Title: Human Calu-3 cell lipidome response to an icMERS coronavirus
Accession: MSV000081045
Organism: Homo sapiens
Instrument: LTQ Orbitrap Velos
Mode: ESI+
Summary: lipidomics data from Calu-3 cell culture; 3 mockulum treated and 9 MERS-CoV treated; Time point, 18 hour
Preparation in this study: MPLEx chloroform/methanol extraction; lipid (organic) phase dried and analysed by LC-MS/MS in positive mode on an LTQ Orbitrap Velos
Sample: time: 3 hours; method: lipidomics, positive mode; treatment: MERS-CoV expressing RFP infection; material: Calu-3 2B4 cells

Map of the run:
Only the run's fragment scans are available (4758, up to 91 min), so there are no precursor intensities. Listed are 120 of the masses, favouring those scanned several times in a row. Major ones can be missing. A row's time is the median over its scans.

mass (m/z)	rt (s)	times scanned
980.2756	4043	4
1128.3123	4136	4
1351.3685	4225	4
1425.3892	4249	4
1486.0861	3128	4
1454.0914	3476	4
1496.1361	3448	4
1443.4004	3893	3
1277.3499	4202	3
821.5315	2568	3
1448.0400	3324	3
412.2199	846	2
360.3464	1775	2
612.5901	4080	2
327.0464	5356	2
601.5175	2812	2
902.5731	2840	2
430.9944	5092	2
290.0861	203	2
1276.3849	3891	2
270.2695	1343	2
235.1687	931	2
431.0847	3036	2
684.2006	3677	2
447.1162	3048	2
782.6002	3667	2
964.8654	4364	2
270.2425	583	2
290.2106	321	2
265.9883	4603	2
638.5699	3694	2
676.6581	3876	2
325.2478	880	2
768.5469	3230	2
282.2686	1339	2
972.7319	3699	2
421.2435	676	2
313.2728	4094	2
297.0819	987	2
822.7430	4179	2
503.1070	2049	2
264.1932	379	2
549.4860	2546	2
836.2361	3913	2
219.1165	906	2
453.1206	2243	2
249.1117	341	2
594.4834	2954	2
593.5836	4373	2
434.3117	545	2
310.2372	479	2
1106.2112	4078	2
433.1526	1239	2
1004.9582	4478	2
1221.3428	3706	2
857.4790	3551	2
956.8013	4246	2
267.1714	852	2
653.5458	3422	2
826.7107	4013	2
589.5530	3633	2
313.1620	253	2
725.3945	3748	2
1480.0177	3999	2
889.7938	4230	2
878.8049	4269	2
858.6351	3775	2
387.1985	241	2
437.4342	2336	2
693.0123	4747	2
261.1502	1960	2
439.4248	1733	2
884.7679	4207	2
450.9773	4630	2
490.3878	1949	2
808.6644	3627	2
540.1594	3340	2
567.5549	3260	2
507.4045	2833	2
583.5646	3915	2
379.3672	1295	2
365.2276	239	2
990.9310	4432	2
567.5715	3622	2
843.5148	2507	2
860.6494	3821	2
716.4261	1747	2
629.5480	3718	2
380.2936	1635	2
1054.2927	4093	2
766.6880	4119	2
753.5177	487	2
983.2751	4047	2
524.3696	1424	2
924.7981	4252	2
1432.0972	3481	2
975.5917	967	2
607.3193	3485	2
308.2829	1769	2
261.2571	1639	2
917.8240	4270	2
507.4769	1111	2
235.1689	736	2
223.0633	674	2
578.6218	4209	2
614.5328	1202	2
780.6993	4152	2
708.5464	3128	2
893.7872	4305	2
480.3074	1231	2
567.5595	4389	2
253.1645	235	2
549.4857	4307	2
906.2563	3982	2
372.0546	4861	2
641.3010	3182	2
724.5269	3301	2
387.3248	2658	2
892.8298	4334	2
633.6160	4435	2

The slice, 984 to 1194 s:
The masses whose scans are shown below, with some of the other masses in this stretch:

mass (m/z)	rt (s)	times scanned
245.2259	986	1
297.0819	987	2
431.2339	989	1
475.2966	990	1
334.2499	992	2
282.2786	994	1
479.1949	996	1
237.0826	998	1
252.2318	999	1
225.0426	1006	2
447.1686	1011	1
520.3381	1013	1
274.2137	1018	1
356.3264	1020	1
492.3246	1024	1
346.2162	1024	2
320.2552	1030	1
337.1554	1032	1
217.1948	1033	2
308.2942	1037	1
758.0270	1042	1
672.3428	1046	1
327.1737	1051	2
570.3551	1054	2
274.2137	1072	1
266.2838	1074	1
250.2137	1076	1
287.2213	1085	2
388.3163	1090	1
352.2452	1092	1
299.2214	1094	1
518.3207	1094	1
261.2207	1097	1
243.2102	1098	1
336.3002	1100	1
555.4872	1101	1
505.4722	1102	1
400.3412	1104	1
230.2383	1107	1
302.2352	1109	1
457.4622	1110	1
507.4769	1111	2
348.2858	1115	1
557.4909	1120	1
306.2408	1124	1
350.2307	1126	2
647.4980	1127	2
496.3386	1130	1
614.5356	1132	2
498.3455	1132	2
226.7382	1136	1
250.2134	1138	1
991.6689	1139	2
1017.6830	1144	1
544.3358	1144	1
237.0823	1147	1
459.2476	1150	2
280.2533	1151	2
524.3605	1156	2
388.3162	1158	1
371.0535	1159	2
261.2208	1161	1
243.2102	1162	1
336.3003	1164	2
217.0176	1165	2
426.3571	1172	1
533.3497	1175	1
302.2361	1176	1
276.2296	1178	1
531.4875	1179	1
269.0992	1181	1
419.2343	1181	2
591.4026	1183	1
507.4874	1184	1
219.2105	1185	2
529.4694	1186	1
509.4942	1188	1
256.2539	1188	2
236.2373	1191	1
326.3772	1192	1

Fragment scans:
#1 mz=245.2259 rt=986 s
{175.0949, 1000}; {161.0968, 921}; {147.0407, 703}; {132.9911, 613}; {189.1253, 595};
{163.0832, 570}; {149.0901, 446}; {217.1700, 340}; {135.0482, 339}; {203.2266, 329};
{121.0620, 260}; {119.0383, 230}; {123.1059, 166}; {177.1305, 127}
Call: The ion is C18H29+. A better scan would help confirm this. Much of the strong signal is not assigned to this ion.

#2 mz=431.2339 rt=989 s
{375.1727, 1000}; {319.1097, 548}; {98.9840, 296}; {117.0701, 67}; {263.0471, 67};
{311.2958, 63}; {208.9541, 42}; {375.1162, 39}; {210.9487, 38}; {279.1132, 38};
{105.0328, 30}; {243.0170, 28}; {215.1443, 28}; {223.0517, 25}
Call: Mass differences fit C4H8 to 375.1727. By mass alone: 117.0701 C9H9+.

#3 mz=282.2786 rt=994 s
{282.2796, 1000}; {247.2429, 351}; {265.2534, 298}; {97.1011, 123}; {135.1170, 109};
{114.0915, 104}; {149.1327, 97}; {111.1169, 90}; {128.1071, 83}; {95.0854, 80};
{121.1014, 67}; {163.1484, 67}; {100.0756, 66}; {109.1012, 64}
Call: A weak lead: FA 18:1 amide, C18H35NO, [M+H]+. (p = 0.61).
Peak assignments: m/z 95.0854 C7H11+; m/z 97.1011 C7H13+; m/z 100.0756 C5H10NO+; m/z 109.1012 C8H13+; m/z 111.1169 C8H15+; m/z 114.0915 C6H12NO+; m/z 121.1014 C9H13+; m/z 128.1071 C7H14NO+; m/z 135.1170 C10H15+; m/z 149.1327 C11H17+; m/z 247.2429 C18H31+ loss of H2O + NH3; m/z 265.2534 C18H33O+ loss of NH3; m/z 282.2796 C18H36NO+ precursor

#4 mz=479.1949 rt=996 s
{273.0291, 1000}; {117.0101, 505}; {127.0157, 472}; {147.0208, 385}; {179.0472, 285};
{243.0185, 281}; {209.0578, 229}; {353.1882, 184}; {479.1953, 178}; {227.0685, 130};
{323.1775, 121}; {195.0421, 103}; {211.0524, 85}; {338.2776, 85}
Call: Ion C21H37O8P2+, likely [M+H]+ of C21H36O8P2; structure open. (p = 0.81).
Peak assignments: m/z 127.0157 C2H8O4P+; m/z 147.0208 C5H8O3P+; m/z 179.0472 C6H12O4P+; m/z 195.0421 C6H12O5P+; m/z 209.0578 C7H14O5P+; m/z 211.0524 C10H12O3P+; m/z 243.0185 C6H13O6P2+; m/z 273.0291 C7H15O7P2+; m/z 323.1775 C18H28O3P+; m/z 353.1882 C19H30O4P+; m/z 479.1953 C21H37O8P2+ precursor
Chance of each structure for C21H36O8P2 [M+H]+: 0.13 COP(=O)(OC)OCC1(CO)COP(Oc2ccc(C(C)(C)C)cc2C(C)(C)C)OC1 (in silico); 0.87 other

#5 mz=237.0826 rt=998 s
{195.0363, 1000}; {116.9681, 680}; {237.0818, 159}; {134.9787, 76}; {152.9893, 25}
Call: Reads as inorganic or metal-containing ion. (p = 0.93)

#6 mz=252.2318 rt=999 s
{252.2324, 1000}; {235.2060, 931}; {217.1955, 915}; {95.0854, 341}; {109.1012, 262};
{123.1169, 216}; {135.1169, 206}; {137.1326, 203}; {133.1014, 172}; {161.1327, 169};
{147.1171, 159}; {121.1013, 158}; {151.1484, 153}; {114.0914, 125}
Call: Ion C16H30NO+, likely [M+H]+ of C16H29NO; structure open. (p = 0.85). Class: Fatty Acyls.
Peak assignments: m/z 95.0854 C7H11+; m/z 109.1012 C8H13+; m/z 114.0914 C6H12NO+; m/z 121.1013 C9H13+; m/z 123.1169 C9H15+; m/z 133.1014 C10H13+; m/z 135.1169 C10H15+; m/z 137.1326 C10H17+; m/z 151.1484 C11H19+; m/z 217.1955 C16H25+ loss of H2O + NH3; m/z 235.2060 C16H27O+ loss of NH3; m/z 252.2324 C16H30NO+ precursor

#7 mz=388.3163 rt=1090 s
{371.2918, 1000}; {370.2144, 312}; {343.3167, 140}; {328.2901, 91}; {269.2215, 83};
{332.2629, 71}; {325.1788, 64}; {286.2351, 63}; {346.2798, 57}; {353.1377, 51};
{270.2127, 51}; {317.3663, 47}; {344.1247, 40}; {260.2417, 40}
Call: Best ion formula, uncertain: C20H42N3O4+. (p = 0.65).
Peak assignments: m/z 371.2918 C20H39N2O4+ loss of NH3

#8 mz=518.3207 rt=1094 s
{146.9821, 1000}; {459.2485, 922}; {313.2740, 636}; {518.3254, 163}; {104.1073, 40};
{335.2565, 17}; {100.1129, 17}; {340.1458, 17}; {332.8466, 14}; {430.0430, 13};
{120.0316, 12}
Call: A weak lead: LPC 16:0, C24H50NO7P, [M+Na]+. (p = 0.64).
Peak assignments: m/z 146.9821 C2H5NaO4P+; m/z 313.2740 C19H37O3+; m/z 459.2485 C21H41NaO7P+ loss of C3H9N; m/z 518.3254 C24H50NNaO7P+ precursor

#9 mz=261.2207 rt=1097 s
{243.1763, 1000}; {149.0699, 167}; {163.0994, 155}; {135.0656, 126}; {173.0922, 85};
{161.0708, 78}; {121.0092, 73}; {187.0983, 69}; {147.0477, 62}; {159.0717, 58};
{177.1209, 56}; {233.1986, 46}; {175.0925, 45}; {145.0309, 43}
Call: Best ion formula, uncertain: C18H29O+. A better scan would help confirm this. Much of the strong signal is not assigned to this ion.

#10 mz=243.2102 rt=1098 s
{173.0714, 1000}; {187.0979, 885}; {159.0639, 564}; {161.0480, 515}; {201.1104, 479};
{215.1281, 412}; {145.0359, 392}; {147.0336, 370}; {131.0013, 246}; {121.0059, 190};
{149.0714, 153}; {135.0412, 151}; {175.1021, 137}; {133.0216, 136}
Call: Best ion formula, uncertain: C18H27+. Another ion of the same compound would help confirm this. Much of the strong signal is not assigned to this ion.

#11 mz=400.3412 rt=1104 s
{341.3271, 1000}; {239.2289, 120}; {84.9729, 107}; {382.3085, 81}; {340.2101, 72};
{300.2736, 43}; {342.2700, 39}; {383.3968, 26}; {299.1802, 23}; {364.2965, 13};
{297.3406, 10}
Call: Best ion formula, uncertain: C23H46NO4+. A better scan would help confirm this.

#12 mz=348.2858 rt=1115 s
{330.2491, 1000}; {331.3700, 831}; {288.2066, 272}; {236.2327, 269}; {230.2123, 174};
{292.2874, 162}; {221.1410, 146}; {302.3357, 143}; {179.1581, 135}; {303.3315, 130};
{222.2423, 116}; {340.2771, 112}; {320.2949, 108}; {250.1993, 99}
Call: Best ion formula, uncertain: C20H39NNaO2+. Another ion of the same compound would help confirm this.

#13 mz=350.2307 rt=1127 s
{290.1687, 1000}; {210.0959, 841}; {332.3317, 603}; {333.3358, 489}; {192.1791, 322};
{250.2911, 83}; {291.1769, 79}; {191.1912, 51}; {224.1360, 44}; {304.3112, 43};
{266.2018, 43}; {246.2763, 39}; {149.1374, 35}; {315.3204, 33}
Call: Best ion formula, uncertain: C18H33NNaO4+. A better scan would help confirm this. Much of the strong signal is not assigned to this ion.

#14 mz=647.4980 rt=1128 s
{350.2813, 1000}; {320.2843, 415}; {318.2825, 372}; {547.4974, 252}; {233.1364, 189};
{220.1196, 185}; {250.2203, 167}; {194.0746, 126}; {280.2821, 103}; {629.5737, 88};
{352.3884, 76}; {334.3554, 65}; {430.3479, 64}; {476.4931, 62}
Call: Best ion formula, uncertain: C36H68N2NaO6+. A better scan would help confirm this.

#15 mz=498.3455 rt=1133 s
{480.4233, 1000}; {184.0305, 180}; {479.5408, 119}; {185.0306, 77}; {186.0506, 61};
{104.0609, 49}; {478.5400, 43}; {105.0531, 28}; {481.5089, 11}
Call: The ion is C24H51NO7P+. The selected precursor is its M+2 isotope peak.

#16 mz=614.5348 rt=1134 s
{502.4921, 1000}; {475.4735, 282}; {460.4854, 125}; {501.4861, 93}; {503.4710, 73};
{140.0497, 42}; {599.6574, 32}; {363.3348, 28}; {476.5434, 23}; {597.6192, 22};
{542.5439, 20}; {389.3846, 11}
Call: Reads as inorganic or metal-containing ion. A better scan would help confirm this. (p = 0.69)

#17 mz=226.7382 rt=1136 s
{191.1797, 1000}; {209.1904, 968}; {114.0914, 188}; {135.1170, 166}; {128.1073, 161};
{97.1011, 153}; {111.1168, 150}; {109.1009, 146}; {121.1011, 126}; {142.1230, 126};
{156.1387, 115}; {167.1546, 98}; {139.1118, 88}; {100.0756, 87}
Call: Unassigned.

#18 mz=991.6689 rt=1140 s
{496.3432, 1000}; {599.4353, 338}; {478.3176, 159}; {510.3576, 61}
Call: Best ion formula, uncertain: C48H101N2O14P2+. (p = 0.59).
Peak assignments: m/z 478.3176 C27H44NO6+; m/z 496.3432 C31H46NO4+; m/z 599.4353 C30H63O11+

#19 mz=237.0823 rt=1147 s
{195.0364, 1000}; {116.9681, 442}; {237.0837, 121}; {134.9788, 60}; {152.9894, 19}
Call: Reads as inorganic or metal-containing ion. (p = 0.93)

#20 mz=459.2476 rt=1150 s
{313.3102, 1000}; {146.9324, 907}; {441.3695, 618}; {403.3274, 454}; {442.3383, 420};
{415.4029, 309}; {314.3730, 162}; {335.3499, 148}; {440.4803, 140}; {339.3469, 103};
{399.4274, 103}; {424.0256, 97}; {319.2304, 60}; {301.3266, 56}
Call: Best ion formula, uncertain: C21H41NaO7P+. A better scan would help confirm this.

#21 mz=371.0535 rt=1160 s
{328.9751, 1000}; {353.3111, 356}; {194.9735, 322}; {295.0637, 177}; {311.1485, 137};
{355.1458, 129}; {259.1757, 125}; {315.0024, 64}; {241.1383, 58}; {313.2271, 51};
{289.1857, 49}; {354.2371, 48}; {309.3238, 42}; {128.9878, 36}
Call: Reads as metal adduct ion. A better scan would help confirm this. (p = 0.76)

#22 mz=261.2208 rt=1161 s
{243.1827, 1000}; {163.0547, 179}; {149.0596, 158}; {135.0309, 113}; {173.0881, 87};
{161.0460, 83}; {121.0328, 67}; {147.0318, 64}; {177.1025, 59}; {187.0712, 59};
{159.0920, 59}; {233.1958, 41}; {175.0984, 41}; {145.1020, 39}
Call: Best ion formula, uncertain: C18H29O+. A better scan would help confirm this. Much of the strong signal is not assigned to this ion.

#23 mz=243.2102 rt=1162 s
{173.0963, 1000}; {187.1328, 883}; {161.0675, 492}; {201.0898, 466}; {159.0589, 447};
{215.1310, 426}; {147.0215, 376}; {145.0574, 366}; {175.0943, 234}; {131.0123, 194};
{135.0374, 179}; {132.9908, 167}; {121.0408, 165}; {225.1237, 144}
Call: The ion is C18H27+. A better scan would help confirm this. Much of the strong signal is not assigned to this ion.

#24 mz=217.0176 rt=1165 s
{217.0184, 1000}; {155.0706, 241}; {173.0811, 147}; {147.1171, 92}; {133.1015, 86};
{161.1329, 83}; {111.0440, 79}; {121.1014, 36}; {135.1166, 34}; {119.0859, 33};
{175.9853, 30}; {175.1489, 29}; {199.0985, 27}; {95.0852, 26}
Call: By mass alone: 111.0440 C6H7O2+.

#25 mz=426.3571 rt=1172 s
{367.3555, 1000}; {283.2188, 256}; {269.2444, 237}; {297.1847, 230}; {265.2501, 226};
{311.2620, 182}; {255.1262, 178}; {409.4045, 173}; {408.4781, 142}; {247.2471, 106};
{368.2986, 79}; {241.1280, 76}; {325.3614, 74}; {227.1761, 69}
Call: Best ion formula, uncertain: C25H48NO4+.

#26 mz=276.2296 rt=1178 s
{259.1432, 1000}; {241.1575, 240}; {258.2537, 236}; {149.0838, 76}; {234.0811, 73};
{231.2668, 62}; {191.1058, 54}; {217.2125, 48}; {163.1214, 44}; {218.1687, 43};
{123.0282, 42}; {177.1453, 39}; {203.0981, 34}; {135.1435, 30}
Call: The ion is C16H31NNaO+. Another ion of the same compound would help confirm this. Much of the strong signal is not assigned to this ion.

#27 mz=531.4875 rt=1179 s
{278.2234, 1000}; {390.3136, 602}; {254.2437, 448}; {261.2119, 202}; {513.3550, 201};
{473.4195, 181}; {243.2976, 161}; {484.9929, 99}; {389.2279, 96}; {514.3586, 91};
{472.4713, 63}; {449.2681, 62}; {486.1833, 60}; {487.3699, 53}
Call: Best ion formula, uncertain: C34H63N2O2+. A better scan would help confirm this.

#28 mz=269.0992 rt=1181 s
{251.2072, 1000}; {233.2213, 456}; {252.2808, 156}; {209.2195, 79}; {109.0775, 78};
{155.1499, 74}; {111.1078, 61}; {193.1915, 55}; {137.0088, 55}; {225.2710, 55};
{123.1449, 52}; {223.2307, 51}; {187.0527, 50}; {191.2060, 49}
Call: Best ion formula, uncertain: C17H17OS+. A better scan would help confirm this. Much of the strong signal is not assigned to this ion.

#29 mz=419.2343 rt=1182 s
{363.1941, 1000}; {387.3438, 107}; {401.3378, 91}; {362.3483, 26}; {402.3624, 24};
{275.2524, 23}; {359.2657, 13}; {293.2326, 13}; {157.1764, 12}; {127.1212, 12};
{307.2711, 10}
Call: The ion is C24H36O4P+. A better scan would help confirm this. Much of the strong signal is not assigned to this ion.

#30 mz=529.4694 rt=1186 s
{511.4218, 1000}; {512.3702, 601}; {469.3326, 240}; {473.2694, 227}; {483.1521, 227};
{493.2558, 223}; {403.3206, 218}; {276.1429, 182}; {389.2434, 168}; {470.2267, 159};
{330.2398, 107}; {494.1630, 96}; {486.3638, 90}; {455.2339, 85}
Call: Best ion formula, uncertain: C32H62N2NaO2+. Another ion of the same compound would help confirm this. Much of the strong signal is not assigned to this ion.

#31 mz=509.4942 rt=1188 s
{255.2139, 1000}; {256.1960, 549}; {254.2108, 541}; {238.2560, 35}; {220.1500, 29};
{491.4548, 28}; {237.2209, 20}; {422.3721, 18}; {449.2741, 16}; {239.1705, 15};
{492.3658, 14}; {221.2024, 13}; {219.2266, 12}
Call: Best ion formula, uncertain: C32H63N2O2+. The selected precursor is its M+2 isotope peak.

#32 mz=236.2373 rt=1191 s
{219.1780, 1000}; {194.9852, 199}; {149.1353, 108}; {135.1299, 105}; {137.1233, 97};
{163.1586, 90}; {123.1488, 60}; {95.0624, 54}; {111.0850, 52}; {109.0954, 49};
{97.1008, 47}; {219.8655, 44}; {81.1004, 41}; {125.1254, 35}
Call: Best ion formula, uncertain: C16H30N+. A better scan would help confirm this. Much of the strong signal is not assigned to this ion.

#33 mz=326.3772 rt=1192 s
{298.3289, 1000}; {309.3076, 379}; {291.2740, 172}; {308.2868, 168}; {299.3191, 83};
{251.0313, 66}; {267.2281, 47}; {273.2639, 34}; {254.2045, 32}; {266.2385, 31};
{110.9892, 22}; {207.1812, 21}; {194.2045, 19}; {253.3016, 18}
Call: Best ion formula, uncertain: C22H48N+. Much of the strong signal is not assigned to this ion.

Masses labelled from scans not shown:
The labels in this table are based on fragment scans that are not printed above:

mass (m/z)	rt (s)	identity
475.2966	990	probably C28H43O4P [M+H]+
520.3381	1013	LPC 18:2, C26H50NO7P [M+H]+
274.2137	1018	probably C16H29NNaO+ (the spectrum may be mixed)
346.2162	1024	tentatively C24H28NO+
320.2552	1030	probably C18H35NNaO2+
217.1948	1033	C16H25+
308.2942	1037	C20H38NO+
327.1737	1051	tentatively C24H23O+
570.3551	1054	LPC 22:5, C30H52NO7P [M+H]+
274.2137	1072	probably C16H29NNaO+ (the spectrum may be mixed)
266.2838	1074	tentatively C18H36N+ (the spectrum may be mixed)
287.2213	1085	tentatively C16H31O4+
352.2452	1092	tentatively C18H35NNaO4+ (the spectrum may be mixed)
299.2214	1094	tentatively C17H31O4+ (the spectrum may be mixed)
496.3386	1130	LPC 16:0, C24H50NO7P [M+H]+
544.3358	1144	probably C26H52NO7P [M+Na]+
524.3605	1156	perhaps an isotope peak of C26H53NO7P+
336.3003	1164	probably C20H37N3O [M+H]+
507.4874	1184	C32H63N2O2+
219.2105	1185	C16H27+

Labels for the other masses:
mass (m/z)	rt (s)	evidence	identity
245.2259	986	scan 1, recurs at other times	probably C18H29+ (the spectrum may be mixed) (perhaps background, or a peak's tail)
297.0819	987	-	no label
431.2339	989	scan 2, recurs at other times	no label (perhaps background, or a peak's tail)
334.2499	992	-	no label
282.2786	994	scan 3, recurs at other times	tentatively FA 18:1 amide, C18H35NO [M+H]+, usually a lab contaminant (perhaps background, or a peak's tail)
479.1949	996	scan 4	probably C21H36O8P2 [M+H]+
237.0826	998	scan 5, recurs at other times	probably an inorganic or metal-containing ion (perhaps background, or a peak's tail)
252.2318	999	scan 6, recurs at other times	probably C16H29NO [M+H]+ (perhaps background, or a peak's tail)
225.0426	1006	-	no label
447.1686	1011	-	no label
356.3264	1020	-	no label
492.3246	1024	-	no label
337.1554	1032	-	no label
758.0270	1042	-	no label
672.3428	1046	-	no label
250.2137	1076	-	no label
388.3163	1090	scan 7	tentatively C20H42N3O4+
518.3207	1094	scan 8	tentatively LPC 16:0, C24H50NO7P [M+Na]+
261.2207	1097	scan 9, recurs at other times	tentatively C18H29O+ (the spectrum may be mixed) (perhaps background, or a peak's tail)
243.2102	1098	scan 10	tentatively C18H27+ (the spectrum may be mixed)
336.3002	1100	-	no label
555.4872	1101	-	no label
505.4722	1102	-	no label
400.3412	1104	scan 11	tentatively C23H46NO4+
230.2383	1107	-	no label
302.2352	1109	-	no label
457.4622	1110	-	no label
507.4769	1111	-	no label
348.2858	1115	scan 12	tentatively C20H39NNaO2+
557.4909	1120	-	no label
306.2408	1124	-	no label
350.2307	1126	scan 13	tentatively C18H33NNaO4+ (the spectrum may be mixed)
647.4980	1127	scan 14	tentatively C36H68N2NaO6+
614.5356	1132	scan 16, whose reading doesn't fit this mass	no label
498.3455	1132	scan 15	perhaps an isotope peak of C24H51NO7P+
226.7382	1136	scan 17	no label
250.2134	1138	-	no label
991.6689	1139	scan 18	tentatively C48H101N2O14P2+
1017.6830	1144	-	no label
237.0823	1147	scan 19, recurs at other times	probably an inorganic or metal-containing ion (perhaps background, or a peak's tail)
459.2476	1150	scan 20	tentatively C21H41NaO7P+
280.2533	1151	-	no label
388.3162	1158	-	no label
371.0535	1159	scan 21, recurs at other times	probably a metal adduct ion (perhaps background, or a peak's tail)
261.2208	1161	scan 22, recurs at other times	tentatively C18H29O+ (the spectrum may be mixed) (perhaps background, or a peak's tail)
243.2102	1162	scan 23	probably C18H27+ (the spectrum may be mixed)
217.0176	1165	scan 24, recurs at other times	no label (perhaps background, or a peak's tail)
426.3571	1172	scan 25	tentatively C25H48NO4+
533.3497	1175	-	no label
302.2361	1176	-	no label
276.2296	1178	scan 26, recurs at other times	probably C16H31NNaO+ (the spectrum may be mixed) (perhaps background, or a peak's tail)
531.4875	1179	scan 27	tentatively C34H63N2O2+
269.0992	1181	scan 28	tentatively C17H17OS+ (the spectrum may be mixed)
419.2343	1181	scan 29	probably C24H36O4P+ (the spectrum may be mixed)
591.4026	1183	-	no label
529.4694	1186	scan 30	tentatively C32H62N2NaO2+ (the spectrum may be mixed)
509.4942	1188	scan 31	perhaps an isotope peak of C32H63N2O2+
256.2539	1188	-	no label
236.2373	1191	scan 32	tentatively C16H30N+ (the spectrum may be mixed)
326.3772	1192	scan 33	tentatively C22H48N+ (the spectrum may be mixed)